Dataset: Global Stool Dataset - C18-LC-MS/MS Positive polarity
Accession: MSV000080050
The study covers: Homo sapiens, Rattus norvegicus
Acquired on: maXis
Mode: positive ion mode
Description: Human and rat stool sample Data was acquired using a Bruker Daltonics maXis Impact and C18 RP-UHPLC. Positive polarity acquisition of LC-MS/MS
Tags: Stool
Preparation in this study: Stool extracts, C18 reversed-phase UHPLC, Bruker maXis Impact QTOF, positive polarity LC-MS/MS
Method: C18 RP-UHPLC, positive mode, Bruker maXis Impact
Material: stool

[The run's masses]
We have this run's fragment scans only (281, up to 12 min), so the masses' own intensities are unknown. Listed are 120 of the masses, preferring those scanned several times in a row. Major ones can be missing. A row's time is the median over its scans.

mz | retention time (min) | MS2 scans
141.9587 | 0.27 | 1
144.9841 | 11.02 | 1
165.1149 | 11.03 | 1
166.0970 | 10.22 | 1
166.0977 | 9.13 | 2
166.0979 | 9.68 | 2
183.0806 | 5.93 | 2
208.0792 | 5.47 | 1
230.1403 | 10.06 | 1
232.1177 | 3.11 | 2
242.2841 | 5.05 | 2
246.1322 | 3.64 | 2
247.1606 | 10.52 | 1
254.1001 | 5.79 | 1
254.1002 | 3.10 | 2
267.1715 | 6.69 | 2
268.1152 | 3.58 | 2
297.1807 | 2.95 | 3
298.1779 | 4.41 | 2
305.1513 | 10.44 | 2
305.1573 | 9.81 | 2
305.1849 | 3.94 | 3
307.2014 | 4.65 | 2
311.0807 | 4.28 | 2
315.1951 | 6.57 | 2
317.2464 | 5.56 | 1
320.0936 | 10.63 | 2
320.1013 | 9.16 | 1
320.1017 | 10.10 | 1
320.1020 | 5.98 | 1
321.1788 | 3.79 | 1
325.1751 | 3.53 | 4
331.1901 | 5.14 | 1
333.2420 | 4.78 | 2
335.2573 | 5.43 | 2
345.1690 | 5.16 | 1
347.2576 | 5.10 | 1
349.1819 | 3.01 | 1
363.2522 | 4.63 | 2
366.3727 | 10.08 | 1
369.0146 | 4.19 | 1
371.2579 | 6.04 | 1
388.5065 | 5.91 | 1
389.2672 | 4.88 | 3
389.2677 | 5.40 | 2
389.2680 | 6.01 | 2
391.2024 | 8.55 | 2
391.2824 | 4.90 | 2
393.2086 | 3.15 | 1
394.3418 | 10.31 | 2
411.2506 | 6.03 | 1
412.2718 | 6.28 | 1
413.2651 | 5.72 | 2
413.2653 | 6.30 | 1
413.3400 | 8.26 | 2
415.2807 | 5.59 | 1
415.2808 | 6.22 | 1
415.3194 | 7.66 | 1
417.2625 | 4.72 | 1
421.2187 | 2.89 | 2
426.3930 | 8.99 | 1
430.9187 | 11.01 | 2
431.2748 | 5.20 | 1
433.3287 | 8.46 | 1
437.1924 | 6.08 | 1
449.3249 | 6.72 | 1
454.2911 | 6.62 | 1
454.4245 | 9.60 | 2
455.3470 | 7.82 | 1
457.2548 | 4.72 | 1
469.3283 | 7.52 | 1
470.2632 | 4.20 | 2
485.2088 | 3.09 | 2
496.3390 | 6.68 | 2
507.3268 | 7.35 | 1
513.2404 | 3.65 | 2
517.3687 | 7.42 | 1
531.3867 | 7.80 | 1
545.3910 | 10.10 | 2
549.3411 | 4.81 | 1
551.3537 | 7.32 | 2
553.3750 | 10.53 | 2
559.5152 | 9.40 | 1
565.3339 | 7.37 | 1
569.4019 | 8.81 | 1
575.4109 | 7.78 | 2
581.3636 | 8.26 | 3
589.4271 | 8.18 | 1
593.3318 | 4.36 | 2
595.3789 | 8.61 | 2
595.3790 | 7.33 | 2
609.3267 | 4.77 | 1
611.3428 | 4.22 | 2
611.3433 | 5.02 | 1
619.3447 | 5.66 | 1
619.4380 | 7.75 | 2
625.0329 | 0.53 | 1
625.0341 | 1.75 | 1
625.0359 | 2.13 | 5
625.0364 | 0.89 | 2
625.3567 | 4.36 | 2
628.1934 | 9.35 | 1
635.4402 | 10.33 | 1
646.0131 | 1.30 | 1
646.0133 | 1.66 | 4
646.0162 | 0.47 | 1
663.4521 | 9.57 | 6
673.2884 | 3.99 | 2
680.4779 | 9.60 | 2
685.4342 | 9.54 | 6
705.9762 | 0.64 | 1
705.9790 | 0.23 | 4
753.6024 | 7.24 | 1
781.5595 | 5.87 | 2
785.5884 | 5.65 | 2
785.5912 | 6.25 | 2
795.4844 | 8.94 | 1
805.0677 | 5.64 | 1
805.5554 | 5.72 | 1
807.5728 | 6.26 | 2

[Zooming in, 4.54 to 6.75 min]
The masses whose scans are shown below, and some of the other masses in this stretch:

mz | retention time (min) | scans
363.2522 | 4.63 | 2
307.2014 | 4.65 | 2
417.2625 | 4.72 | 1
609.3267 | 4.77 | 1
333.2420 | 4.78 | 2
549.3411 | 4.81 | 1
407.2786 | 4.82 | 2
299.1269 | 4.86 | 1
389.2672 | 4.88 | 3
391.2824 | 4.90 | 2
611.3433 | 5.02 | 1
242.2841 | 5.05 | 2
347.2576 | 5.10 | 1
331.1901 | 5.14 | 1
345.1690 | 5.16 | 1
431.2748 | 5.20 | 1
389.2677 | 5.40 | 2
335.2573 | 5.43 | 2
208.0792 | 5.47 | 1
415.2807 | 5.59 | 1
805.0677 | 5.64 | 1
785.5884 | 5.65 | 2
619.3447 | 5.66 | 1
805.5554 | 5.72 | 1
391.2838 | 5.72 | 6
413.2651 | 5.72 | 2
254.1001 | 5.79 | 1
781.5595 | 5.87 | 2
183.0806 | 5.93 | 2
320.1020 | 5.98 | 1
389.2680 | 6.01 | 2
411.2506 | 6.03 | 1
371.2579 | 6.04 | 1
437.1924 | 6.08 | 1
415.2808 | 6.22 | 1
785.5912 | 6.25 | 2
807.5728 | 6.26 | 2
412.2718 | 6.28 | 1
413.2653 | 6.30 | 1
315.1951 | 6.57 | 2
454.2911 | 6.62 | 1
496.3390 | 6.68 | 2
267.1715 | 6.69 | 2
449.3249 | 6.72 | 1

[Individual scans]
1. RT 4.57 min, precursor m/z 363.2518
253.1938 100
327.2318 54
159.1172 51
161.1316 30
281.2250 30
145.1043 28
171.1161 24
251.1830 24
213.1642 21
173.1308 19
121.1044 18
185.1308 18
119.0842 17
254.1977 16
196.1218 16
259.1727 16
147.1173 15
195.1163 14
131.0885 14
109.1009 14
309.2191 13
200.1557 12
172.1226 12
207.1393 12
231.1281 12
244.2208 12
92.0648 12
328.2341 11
The ion is C22H35O4+. Estimated probability 1.00.
Peaks: 109.1009 = C8H13+; 119.0842 = C9H11+; 147.1173 = C11H15+; 159.1172 = C12H15+; 161.1316 = C12H17+; 171.1161 = C13H15+; 185.1308 = C14H17+; 195.1163 = C15H15+; 207.1393 = C13H19O2+; 213.1642 = C16H21+; 253.1938 = C19H25+; 281.2250 = C21H29+; 309.2191 = C22H29O+ loss of 3 H2O; 327.2318 = C22H31O2+ loss of 2 H2O

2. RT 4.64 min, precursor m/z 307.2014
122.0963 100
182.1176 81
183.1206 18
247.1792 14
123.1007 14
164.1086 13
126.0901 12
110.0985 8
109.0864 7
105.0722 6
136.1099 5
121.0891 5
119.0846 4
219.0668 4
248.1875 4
Best ion formula, uncertain: C17H27N2O3+. Estimated probability 0.51.
Peaks: 119.0846 = C9H11+; 122.0963 = C8H12N+; 126.0901 = C7H12NO+; 182.1176 = C10H16NO2+; 247.1792 = C15H23N2O+ loss of C2H4O2

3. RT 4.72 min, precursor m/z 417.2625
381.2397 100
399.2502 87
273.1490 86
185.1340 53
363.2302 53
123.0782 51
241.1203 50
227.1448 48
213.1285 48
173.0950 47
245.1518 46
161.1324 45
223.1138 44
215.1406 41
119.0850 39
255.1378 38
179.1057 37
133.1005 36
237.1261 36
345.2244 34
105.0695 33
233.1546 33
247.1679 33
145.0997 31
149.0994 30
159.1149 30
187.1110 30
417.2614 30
Best ion formula, uncertain: C25H37O5+. Estimated probability 0.75.
Chance of each structure for C25H36O5 [M+H]+: Bipolaricin A, CC(=CC1CC(C)C2(CCC3(C)CC4C(C)=CC(=O)C4=C(CO)C(O)CC32)O1)CO (10%); none of these (90%)
Peaks: 105.0695 = C8H9+; 119.0850 = C9H11+; 133.1005 = C10H13+; 161.1324 = C12H17+; 173.0950 = C12H13O+; 179.1057 = C11H15O2+; 187.1110 = C13H15O+; 213.1285 = C15H17O+; 227.1448 = C16H19O+; 233.1546 = C15H21O2+; 241.1203 = C16H17O2+; 245.1518 = C16H21O2+; 247.1679 = C16H23O2+; 255.1378 = C17H19O2+; 273.1490 = C17H21O3+; 363.2302 = C25H31O2+ loss of 3 H2O; 381.2397 = C25H33O3+ loss of 2 H2O; 399.2502 = C25H35O4+ loss of H2O; 417.2614 = precursor

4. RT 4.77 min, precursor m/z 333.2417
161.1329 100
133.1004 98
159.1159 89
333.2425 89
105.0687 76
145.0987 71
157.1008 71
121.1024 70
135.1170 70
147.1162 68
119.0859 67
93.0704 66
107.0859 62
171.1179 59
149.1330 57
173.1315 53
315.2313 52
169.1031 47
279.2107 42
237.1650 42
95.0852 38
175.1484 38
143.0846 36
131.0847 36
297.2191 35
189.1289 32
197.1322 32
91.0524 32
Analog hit: pregnenolone | CC(=O)C1CCC2C3CC=C4CC(O)CCC4(C)C3CCC12C | [M+H]+ | delta +15.9949 | +O. So [M+H]+ of C21H32O3. Treat the relationship as a lead only.
Peaks: 93.0704 = C7H9+; 95.0852 = C7H11+; 105.0687 = C8H9+; 107.0859 = C8H11+; 119.0859 = C9H11+; 121.1024 = C9H13+; 131.0847 = C10H11+; 133.1004 = C10H13+; 135.1170 = C10H15+; 143.0846 = C11H11+; 147.1162 = C11H15+; 149.1330 = C11H17+; 157.1008 = C12H13+; 159.1159 = C12H15+; 161.1329 = C12H17+; 171.1179 = C13H15+; 173.1315 = C13H17+; 175.1484 = C13H19+; 297.2191 = C21H29O+ loss of 2 H2O; 315.2313 = C21H31O2+ loss of H2O; 333.2425 = precursor

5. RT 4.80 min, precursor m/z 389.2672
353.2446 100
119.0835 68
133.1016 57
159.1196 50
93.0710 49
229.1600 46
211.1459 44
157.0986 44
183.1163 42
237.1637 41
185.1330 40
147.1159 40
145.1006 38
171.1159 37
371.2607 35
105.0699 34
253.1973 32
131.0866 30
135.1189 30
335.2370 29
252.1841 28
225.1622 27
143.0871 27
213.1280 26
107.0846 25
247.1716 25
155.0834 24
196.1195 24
The ion is C24H37O4+. Estimated probability 0.91. Class: Steroids and steroid derivatives. This scan alone may not settle the call.
Peaks: 93.0710 = C7H9+; 105.0699 = C8H9+; 107.0846 = C8H11+; 131.0866 = C10H11+; 133.1016 = C10H13+; 145.1006 = C11H13+; 147.1159 = C11H15+; 171.1159 = C13H15+; 183.1163 = C14H15+; 185.1330 = C14H17+; 213.1280 = C15H17O+; 225.1622 = C17H21+; 229.1600 = C16H21O+; 335.2370 = C24H31O+ loss of 3 H2O; 353.2446 = C24H33O2+ loss of 2 H2O; 371.2607 = C24H35O3+ loss of H2O

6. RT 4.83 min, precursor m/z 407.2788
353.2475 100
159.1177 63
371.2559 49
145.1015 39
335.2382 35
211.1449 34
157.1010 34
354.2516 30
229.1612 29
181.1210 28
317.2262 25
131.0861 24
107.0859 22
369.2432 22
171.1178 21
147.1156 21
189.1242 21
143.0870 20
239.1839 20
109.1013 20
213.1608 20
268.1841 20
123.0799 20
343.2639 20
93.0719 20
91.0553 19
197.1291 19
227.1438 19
Tentatively CC(CCC(=O)O)C1CCC2C3C(=O)C(O)C4CC(O)CCC4(C)C3CCC12C or a related isomer (C24H38O5, [M+H]+). Estimated probability 0.60. Class: Steroids and steroid derivatives.
Chance of each structure for C24H38O5 [M+H]+: CC(CCC(=O)O)C1CCC2C3C(=O)C(O)C4CC(O)CCC4(C)C3CCC12C (17%); CC(CCC(=O)O)C1CCC2C3C(=CC(O)C12C)C1(C)CCC(O)CC1CC3O (5%); none of these (78%)
Peaks: 91.0553 = C7H7+; 107.0859 = C8H11+; 109.1013 = C8H13+; 123.0799 = C8H11O+; 131.0861 = C10H11+; 145.1015 = C11H13+; 147.1156 = C11H15+; 157.1010 = C12H13+; 159.1177 = C12H15+; 171.1178 = C13H15+; 181.1210 = C11H17O2+; 317.2262 = C24H29+; 335.2382 = C24H31O+; 343.2639 = C23H35O2+ loss of CH2O2 + H2O; 353.2475 = C24H33O2+ loss of 3 H2O; 371.2559 = C24H35O3+ loss of 2 H2O

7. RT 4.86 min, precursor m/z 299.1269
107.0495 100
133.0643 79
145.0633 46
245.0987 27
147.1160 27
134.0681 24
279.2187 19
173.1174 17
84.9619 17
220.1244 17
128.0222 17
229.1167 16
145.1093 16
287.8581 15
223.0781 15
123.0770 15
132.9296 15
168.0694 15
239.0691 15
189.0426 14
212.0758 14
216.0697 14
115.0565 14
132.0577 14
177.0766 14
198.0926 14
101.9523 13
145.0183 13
[M+H]+ of C18H18O4; best candidate, uncertain: Enterolactone, O=C1OCC(Cc2cccc(O)c2)C1Cc1cccc(O)c1. Much of the strong signal is not assigned to this ion.

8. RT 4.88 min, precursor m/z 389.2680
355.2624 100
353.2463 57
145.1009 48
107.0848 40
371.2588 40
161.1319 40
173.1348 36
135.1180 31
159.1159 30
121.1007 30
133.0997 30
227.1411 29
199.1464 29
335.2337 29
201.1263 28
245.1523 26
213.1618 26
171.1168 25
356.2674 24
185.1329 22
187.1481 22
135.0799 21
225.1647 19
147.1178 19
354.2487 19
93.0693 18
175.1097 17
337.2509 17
The ion is C24H37O4+. Estimated probability 1.00. Class: Steroids and steroid derivatives.
Peaks: 93.0693 = C7H9+; 107.0848 = C8H11+; 121.1007 = C9H13+; 135.0799 = C9H11O+; 135.1180 = C10H15+; 145.1009 = C11H13+; 147.1178 = C11H15+; 159.1159 = C12H15+; 161.1319 = C12H17+; 171.1168 = C13H15+; 185.1329 = C14H17+; 187.1481 = C14H19+; 199.1464 = C15H19+; 201.1263 = C14H17O+; 213.1618 = C16H21+; 225.1647 = C17H21+; 227.1411 = C16H19O+; 245.1523 = C16H21O2+; 353.2463 = C24H33O2+ loss of 2 H2O; 371.2588 = C24H35O3+ loss of H2O

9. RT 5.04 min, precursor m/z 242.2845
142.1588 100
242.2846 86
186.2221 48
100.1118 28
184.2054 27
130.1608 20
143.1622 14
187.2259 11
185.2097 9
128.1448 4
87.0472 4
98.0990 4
Best ion formula, uncertain: C16H36N+. This scan alone may not settle the call. Estimated probability 0.90.
Peaks: 100.1118 = C6H14N+; 142.1588 = C9H20N+; 184.2054 = C12H26N+ loss of C4H10; 186.2221 = C12H28N+ loss of C4H8; 242.2846 = precursor

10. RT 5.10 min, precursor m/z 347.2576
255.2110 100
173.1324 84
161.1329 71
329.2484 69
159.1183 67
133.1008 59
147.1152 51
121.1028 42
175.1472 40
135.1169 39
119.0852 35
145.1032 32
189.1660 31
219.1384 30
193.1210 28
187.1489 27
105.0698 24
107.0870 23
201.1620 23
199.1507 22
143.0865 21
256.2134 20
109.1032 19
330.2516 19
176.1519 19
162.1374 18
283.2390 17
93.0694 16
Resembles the [M+H-H2O]+ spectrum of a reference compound (CC(C=CC(=O)O)C1CCC2C3C(O)CC4CC(O)CCC4(C)C3CCC12C, m/z 373.2737); the precursor differs by -C2H2. That gives C22H35O3+. The formula is firmer than the structure.
Peaks: 93.0694 = C7H9+; 105.0698 = C8H9+; 119.0852 = C9H11+; 133.1008 = C10H13+; 135.1169 = C10H15+; 143.0865 = C11H11+; 161.1329 = C12H17+; 173.1324 = C13H17+; 175.1472 = C13H19+; 187.1489 = C14H19+; 193.1210 = C12H17O2+; 201.1620 = C15H21+; 219.1384 = C14H19O2+; 255.2110 = C19H27+ loss of C3H8O3; 329.2484 = C22H33O2+ loss of H2O

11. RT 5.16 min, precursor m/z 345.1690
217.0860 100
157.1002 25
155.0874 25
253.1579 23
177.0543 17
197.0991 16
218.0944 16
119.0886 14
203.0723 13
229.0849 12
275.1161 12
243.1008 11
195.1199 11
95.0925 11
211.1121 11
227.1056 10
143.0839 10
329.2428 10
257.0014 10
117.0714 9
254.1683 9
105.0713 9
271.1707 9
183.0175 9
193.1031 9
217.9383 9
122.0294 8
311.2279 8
The ion is C20H25O5+. Estimated probability 0.96.
Peaks: 157.1002 = C12H13+; 177.0543 = C10H9O3+; 211.1121 = C15H15O+; 217.0860 = C13H13O3+; 227.1056 = C15H15O2+; 229.0849 = C14H13O3+; 243.1008 = C15H15O3+; 253.1579 = C18H21O+ loss of C2H4O4; 271.1707 = C18H23O2+ loss of C2H2O3

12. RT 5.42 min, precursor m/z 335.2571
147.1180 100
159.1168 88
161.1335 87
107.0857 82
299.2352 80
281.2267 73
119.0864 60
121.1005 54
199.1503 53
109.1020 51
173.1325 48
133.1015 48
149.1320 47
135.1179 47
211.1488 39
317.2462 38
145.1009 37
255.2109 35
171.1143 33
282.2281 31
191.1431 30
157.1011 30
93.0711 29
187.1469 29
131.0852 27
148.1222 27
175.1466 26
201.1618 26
Ion C21H35O3+, likely [M+H]+ of C21H34O3; structure open. Estimated probability 0.80. Class: Steroids and steroid derivatives.
Chance of each structure for C21H34O3 [M+H]+: 11-Keto-pregnanediol, CC(O)C1CCC2C3CCC4CC(O)CCC4(C)C3C(=O)CC12C (34%); CC(=O)C1(O)CCC2C3CCC4CC(O)CCC4(C)C3CCC21C (21%); CC1OC(O)C23CCC4C(CCC5CC(O)CCC54C)C2CCC13 (3%); none of these (42%)
Peaks: 93.0711 = C7H9+; 107.0857 = C8H11+; 109.1020 = C8H13+; 119.0864 = C9H11+; 121.1005 = C9H13+; 131.0852 = C10H11+; 133.1015 = C10H13+; 135.1179 = C10H15+; 145.1009 = C11H13+; 147.1180 = C11H15+; 149.1320 = C11H17+; 157.1011 = C12H13+; 159.1168 = C12H15+; 161.1335 = C12H17+; 173.1325 = C13H17+; 175.1466 = C13H19+; 187.1469 = C14H19+; 191.1431 = C13H19O+; 255.2109 = C19H27+; 281.2267 = C21H29+ loss of 3 H2O; 299.2352 = C21H31O+ loss of 2 H2O; 317.2462 = C21H33O2+ loss of H2O

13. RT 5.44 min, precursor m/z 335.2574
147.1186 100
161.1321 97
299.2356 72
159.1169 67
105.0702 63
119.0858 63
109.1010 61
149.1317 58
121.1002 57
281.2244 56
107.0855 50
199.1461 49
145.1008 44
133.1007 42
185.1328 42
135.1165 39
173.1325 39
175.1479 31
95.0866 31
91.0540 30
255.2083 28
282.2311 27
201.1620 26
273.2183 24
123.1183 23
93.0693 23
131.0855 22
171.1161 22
Ion C21H35O3+, likely [M+H]+ of C21H34O3; structure open. Estimated probability 0.93.
Peaks: 91.0540 = C7H7+; 93.0693 = C7H9+; 95.0866 = C7H11+; 105.0702 = C8H9+; 107.0855 = C8H11+; 109.1010 = C8H13+; 119.0858 = C9H11+; 121.1002 = C9H13+; 131.0855 = C10H11+; 133.1007 = C10H13+; 135.1165 = C10H15+; 145.1008 = C11H13+; 149.1317 = C11H17+; 159.1169 = C12H15+; 161.1321 = C12H17+; 171.1161 = C13H15+; 173.1325 = C13H17+; 175.1479 = C13H19+; 201.1620 = C15H21+; 281.2244 = C21H29+ loss of 3 H2O; 299.2356 = C21H31O+ loss of 2 H2O

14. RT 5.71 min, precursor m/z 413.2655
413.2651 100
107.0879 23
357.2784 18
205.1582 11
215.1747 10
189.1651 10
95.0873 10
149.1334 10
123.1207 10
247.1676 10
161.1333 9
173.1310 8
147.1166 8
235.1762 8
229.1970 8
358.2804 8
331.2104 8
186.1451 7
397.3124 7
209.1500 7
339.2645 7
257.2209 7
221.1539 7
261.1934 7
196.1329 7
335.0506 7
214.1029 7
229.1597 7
Best ion formula, uncertain: C24H38NaO4+.

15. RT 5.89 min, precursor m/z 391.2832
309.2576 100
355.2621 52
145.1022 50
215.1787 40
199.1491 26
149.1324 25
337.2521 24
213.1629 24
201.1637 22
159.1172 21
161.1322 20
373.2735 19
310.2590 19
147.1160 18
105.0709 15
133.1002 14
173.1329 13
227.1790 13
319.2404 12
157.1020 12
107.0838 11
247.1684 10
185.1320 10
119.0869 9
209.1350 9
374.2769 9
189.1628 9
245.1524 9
Putatively 12-Ketolithocholic acid (C24H38O4, [M+H]+): CC(CCC(=O)O)C1CCC2C3CCC4CC(O)CCC4(C)C3CC(=O)C12C.
Peaks: 105.0709 = C8H9+; 133.1002 = C10H13+; 145.1022 = C11H13+; 147.1160 = C11H15+; 149.1324 = C11H17+; 157.1020 = C12H13+; 159.1172 = C12H15+; 161.1322 = C12H17+; 173.1329 = C13H17+; 185.1320 = C14H17+; 199.1491 = C15H19+; 201.1637 = C15H21+; 213.1629 = C16H21+; 215.1787 = C16H23+; 227.1790 = C17H23+; 245.1524 = C16H21O2+; 309.2576 = C23H33+; 319.2404 = C24H31+; 337.2521 = C24H33O+ loss of 3 H2O; 355.2621 = C24H35O2+ loss of 2 H2O; 373.2735 = C24H37O3+ loss of H2O

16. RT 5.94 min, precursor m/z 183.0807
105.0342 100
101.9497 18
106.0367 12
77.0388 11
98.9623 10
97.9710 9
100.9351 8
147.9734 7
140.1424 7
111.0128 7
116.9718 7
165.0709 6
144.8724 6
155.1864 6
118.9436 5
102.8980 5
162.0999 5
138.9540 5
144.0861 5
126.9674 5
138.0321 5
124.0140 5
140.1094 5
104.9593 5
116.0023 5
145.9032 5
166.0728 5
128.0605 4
[M+H]+ of C13H10O; best candidate, uncertain: Benzophenone, O=C(c1ccccc1)c1ccccc1. Estimated probability 0.58. Class: Benzene and substituted derivatives.
Chance of each structure for C13H10O [M+H]+: Benzophenone, O=C(c1ccccc1)c1ccccc1 (58%); none of these (42%)
Peaks: 77.0388 = C6H5+; 105.0342 = C7H5O+ loss of C6H6; 165.0709 = C13H9+ loss of H2O

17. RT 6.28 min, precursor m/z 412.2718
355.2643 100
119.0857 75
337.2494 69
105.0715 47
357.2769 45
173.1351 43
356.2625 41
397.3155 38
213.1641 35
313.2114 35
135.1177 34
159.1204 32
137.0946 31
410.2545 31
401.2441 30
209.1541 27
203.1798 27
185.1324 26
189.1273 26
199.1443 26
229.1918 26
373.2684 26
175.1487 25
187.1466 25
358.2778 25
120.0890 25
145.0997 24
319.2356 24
Small ions: 135.1177 C10H15+, 119.0857 C9H11+. No formula scored well. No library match.

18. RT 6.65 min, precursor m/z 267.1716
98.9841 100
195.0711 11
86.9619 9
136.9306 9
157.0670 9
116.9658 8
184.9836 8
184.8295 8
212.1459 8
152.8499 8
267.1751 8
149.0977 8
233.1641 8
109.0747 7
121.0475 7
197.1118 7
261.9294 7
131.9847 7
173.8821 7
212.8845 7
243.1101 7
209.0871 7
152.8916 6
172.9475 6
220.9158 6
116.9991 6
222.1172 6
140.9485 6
Best ion formula, uncertain: C12H28O4P+. Estimated probability 0.86.
Peaks: 98.9841 = H4O4P+

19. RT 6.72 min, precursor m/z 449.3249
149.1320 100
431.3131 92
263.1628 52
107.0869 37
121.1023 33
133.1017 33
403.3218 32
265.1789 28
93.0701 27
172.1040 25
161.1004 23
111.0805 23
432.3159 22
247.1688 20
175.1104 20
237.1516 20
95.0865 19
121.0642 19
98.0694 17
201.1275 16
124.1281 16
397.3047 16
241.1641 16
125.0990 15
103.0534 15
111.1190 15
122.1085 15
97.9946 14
Best ion formula, uncertain: C27H45O5+. Estimated probability 0.89.
Peaks: 93.0701 = C7H9+; 95.0865 = C7H11+; 103.0534 = C8H7+; 111.0805 = C7H11O+; 121.0642 = C8H9O+; 121.1023 = C9H13+; 133.1017 = C10H13+; 149.1320 = C11H17+; 175.1104 = C12H15O+; 201.1275 = C14H17O+; 247.1688 = C16H23O2+; 263.1628 = C16H23O3+; 265.1789 = C16H25O3+; 403.3218 = C26H43O3+ loss of CH2O2; 431.3131 = C27H43O4+ loss of H2O

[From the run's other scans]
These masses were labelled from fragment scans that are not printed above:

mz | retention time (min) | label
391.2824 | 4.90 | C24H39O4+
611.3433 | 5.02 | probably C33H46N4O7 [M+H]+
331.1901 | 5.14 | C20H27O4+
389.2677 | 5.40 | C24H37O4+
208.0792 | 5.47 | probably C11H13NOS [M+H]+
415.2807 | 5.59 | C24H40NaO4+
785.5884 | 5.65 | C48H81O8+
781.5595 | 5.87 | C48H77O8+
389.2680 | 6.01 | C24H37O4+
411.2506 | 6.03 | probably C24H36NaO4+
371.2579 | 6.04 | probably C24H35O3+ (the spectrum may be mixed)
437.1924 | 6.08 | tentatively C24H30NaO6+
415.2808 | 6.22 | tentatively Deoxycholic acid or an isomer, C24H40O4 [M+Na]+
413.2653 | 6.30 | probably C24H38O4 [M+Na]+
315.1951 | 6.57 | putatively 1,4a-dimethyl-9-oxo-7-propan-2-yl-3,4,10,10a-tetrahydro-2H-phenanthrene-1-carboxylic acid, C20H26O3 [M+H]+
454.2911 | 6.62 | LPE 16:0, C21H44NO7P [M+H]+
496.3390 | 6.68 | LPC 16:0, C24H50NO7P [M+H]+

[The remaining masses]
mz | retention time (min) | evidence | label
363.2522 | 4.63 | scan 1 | C22H35O4+
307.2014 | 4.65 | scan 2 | tentatively C17H27N2O3+
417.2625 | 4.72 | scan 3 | tentatively C25H37O5+
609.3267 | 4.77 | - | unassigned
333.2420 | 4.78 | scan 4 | probably C21H32O3 [M+H]+
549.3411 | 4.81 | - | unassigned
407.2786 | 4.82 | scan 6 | tentatively CC(CCC(=O)O)C1CCC2C3C(=O)C(O)C4CC(O)CCC4(C)C3CCC12C or an isomer, C24H38O5 [M+H]+
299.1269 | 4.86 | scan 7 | tentatively Enterolactone, C18H18O4 [M+H]+ (the spectrum may be mixed)
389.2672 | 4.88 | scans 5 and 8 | probably C24H37O4+
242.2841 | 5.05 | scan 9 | tentatively C16H36N+
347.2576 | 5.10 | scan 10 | C22H35O3+
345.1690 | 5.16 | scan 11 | C20H25O5+
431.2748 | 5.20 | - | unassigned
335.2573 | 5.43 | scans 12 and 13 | probably C21H34O3 [M+H]+
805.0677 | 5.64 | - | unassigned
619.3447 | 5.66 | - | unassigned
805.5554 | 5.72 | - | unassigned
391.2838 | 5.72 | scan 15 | putatively 12-Ketolithocholic acid, C24H38O4 [M+H]+
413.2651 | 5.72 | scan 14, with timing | probably [M+Na]+ of the molecule that gives 391.2838 (putatively 12-Ketolithocholic acid)
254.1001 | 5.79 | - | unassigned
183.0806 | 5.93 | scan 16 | tentatively Benzophenone, C13H10O [M+H]+, usually a lab contaminant
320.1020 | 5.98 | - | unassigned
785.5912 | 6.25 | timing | probably [2M+H]+ of the molecule that gives 415.2808 (tentatively Deoxycholic acid or an isomer)
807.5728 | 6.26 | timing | probably [2M+Na]+ of the molecule that gives 415.2808 (tentatively Deoxycholic acid or an isomer)
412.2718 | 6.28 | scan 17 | unassigned
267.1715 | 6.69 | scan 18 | tentatively C12H28O4P+
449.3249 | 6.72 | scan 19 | tentatively C27H45O5+

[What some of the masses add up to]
- At 5.72 min, 2 masses probably come from one molecule, putatively 12-Ketolithocholic acid (C24H38O4): 391.2838 [M+H]+ and 413.2651 [M+Na]+.
- At 6.22 min, 3 masses probably come from one molecule, tentatively Deoxycholic acid or an isomer (C24H40O4): 415.2808 [M+Na]+, 785.5912 [2M+H]+ and 807.5728 [2M+Na]+.